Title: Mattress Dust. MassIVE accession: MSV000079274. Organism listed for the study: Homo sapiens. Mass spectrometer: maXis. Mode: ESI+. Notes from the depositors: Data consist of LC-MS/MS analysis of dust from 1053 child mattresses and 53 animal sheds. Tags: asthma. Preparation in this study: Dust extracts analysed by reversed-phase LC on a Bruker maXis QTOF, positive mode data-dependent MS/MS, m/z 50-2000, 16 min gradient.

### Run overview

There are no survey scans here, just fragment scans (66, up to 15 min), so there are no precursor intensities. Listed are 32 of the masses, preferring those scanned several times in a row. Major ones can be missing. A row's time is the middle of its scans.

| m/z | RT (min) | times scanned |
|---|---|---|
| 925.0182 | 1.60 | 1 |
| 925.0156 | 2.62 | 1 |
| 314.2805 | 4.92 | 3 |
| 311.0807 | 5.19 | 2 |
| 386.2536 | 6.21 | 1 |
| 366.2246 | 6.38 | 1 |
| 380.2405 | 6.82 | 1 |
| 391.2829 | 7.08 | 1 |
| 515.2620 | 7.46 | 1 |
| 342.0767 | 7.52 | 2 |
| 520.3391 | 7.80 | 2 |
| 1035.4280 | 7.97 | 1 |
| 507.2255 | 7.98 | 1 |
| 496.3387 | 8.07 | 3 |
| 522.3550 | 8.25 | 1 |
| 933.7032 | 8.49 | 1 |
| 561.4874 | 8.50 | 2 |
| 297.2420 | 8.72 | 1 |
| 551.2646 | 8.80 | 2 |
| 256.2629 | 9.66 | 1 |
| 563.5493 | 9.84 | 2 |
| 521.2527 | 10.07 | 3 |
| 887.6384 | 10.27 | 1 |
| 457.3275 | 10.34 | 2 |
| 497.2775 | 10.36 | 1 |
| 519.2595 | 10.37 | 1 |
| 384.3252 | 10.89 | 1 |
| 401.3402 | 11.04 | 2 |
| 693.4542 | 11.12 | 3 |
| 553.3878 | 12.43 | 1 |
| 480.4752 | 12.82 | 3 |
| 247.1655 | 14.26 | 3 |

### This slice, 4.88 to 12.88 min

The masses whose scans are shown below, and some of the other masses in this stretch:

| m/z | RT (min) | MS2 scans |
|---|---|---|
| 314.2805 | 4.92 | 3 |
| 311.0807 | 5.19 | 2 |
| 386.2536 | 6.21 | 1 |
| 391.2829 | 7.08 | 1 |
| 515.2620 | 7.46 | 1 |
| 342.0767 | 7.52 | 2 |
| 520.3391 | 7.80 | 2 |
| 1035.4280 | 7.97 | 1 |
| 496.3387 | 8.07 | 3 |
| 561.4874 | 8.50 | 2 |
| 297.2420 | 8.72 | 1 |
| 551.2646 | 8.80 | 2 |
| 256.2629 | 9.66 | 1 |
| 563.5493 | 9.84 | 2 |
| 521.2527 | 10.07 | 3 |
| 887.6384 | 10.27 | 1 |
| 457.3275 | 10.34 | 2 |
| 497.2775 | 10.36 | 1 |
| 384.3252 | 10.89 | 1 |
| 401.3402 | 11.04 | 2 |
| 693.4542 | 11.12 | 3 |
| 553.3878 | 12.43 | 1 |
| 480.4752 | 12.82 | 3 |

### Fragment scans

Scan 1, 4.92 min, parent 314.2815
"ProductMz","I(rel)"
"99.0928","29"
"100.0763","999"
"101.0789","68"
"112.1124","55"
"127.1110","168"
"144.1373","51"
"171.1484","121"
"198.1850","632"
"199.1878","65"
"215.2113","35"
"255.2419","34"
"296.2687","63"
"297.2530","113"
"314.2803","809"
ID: Ion C17H36N3O2+, likely [M+H]+ of C17H35N3O2; structure open.
Possible structures for C17H35N3O2 [M+H]+ (probability): CCCCCCCC(=O)NCCCCNCCCNC(C)=O (in silico): 0.21 | not listed: 0.79
Assigned peaks: 100.0763: C5H10NO+ | 112.1124: C7H14N+ | 127.1110: C8H15O+ | 144.1373: C8H18NO+ | 171.1484: C9H19N2O+ | 198.1850: C12H24NO+ | 296.2687: C17H34N3O+ (H2O lost) | 297.2530: C17H33N2O2+ (NH3 lost) | 314.2803: C17H36N3O2+ (precursor)

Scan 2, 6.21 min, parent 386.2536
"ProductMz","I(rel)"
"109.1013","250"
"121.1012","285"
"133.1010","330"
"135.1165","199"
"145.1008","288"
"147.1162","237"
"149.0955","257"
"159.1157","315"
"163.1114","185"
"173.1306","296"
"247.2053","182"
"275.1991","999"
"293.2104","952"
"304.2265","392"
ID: Ion C20H36NO6+, likely [M+H]+ of C20H35NO6; structure open. Class: Carboxylic acids and derivatives.
Assigned peaks: 109.1013: C8H13+ | 121.1012: C9H13+ | 133.1010: C10H13+ | 135.1165: C10H15+ | 145.1008: C11H13+ | 147.1162: C11H15+ | 149.0955: C10H13O+ | 159.1157: C12H15+ | 163.1114: C11H15O+ | 173.1306: C13H17+ | 247.2053: C17H27O+ | 275.1991: C18H27O2+ | 293.2104: C18H29O3+ (C2H7NO3 lost) | 304.2265: C19H30NO2+

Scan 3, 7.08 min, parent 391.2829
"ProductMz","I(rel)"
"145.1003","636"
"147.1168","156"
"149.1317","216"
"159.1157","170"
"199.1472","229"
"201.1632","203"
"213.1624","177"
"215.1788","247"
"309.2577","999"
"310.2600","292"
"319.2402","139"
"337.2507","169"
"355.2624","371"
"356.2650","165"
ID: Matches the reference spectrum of 12-Ketolithocholic acid. Formula C24H38O4, ion [M+H]+, structure CC(CCC(=O)O)C1CCC2C3CCC4CC(O)CCC4(C)C3CC(=O)C12C. Compound class: Lipids and lipid-like molecules > Steroids and steroid derivatives.
Assigned peaks: 145.1003: C11H13+ | 147.1168: C11H15+ | 149.1317: C11H17+ | 159.1157: C12H15+ | 199.1472: C15H19+ | 201.1632: C15H21+ | 213.1624: C16H21+ | 215.1788: C16H23+ | 309.2577: C23H33+ | 319.2402: C24H31+ | 337.2507: C24H33O+ (3 H2O lost) | 355.2624: C24H35O2+ (2 H2O lost)

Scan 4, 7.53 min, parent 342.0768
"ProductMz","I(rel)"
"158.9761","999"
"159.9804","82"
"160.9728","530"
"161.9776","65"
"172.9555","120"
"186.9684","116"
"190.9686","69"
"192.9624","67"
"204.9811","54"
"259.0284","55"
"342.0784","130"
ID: [M+H]+, C15H17Cl2N3O2, O1C(CCC)COC1(Cn1cncn1)c1ccc(Cl)cc1Cl, Propiconazole [level 2]. Belongs to Benzenoids / Benzene and substituted derivatives.
Assigned peaks: 158.9761: C7H5Cl2+ | 172.9555: C7H3Cl2O+ | 204.9811: C8H7Cl2O2+ | 259.0284: C12H13Cl2O2+ (C3H5N3 lost) | 342.0784: C15H18Cl2N3O2+ (precursor)

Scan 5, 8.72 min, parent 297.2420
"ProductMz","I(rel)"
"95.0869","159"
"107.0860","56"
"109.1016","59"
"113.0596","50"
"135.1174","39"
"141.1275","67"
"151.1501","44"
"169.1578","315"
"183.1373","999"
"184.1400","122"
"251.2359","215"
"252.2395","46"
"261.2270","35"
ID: Ion formula C18H33O3+; adduct and structure open.
Assigned peaks: 95.0869: C7H11+ | 107.0860: C8H11+ | 109.1016: C8H13+ | 113.0596: C6H9O2+ | 141.1275: C9H17O+ | 169.1578: C11H21O+ | 183.1373: C11H19O2+ | 251.2359: C17H31O+ (CH2O2 lost)

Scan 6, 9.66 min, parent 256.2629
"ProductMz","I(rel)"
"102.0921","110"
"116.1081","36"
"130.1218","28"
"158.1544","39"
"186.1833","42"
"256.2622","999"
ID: Ion C16H34NO+, likely [M+H]+ of C16H33NO; structure open.
Assigned peaks: 102.0921: C5H12NO+ | 116.1081: C6H14NO+ | 130.1218: C7H16NO+ | 158.1544: C9H20NO+ (C7H14 lost) | 186.1833: C11H24NO+ (C5H10 lost) | 256.2622: C16H34NO+ (precursor)

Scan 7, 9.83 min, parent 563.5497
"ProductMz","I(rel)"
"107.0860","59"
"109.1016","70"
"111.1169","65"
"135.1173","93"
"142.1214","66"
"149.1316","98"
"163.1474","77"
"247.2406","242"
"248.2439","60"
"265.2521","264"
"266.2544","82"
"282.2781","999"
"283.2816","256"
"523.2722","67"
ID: Ion formula C36H71N2O2+; adduct and structure open. Class: Fatty Acyls.
Assigned peaks: 107.0860: C8H11+ | 109.1016: C8H13+ | 111.1169: C8H15+ | 135.1173: C10H15+ | 142.1214: C8H16NO+ | 149.1316: C11H17+ | 163.1474: C12H19+ | 247.2406: C18H31+ | 265.2521: C18H33O+ | 282.2781: C18H36NO+

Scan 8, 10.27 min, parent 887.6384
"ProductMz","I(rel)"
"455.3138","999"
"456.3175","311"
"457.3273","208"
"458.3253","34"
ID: Ion formula C54H88NaO8+; adduct and structure open.

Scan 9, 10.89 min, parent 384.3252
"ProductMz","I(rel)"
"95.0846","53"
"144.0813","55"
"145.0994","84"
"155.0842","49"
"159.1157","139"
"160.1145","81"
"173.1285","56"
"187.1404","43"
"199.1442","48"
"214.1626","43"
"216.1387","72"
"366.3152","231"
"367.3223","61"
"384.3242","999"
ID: Best ion formula, uncertain: C26H42NO+.
Possible structures for C26H41NO [M+H]+ (probability): CC1CC2C3CCC(=O)C3(C)CCC2C2(C)CCC(C=CC3CCNC3)CC12: 0.10 | Veracintine, CC1=NC(C(C)C2CCC3C4CC=C5CC(O)CCC5(C)C4CCC23C)CC1: 0.07 | CC1CC2CC(C=CC3CCNC3)CCC2(C)C2CCC3(C)C(=O)CCC3C12: 0.03 | not listed: 0.80
Assigned peaks: 95.0846: C7H11+ | 144.0813: C10H10N+ | 145.0994: C11H13+ | 155.0842: C12H11+ | 159.1157: C12H15+ | 216.1387: C14H18NO+ | 366.3152: C26H40N+ (H2O lost) | 384.3242: C26H42NO+ (precursor)

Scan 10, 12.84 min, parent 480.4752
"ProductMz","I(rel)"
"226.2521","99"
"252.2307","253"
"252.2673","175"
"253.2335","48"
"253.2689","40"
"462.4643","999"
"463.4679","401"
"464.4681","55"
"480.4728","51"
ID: Ion formula C31H62NO2+; adduct and structure open.
Possible structures for C31H61NO2 [M+H]+ (probability): CCCCCC=CCCCCCCCCNC(=O)CC(O)CCCCCCCCCCCCC (in silico): 0.07 | CCCCCCCCCCCCCC=CC(O)CNC(=O)CCCCCCCCCCCCC (in silico): 0.03 | not listed: 0.90
Assigned peaks: 226.2521: C15H32N+ | 252.2307: C16H30NO+ | 252.2673: C17H34N+ | 462.4643: C31H60NO+ (H2O lost) | 480.4728: C31H62NO2+ (precursor)

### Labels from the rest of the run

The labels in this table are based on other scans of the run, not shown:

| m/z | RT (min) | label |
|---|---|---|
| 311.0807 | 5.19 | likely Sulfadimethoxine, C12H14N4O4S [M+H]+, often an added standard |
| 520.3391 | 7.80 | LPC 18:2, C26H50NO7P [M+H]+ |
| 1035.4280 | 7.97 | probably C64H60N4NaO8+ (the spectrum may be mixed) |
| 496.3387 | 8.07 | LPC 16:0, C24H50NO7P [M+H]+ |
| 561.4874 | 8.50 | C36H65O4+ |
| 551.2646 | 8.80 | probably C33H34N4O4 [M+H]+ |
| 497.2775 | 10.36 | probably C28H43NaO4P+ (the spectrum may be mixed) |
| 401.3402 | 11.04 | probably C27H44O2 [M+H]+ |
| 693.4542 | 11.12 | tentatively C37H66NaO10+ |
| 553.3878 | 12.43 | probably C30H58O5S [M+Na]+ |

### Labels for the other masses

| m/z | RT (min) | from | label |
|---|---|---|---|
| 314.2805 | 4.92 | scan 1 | probably C17H35N3O2 [M+H]+ |
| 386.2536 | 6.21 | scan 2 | probably C20H35NO6 [M+H]+ |
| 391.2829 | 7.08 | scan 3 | putatively 12-Ketolithocholic acid, C24H38O4 [M+H]+ |
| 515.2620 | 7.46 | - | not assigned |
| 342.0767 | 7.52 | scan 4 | putatively Propiconazole, C15H17Cl2N3O2 [M+H]+ |
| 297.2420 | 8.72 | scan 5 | C18H33O3+ |
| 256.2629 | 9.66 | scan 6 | probably C16H33NO [M+H]+ |
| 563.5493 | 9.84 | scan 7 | C36H71N2O2+ |
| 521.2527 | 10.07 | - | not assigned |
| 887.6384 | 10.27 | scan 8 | C54H88NaO8+ |
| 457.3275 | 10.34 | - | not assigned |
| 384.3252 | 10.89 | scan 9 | tentatively C26H42NO+ |
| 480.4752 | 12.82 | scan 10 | C31H62NO2+ |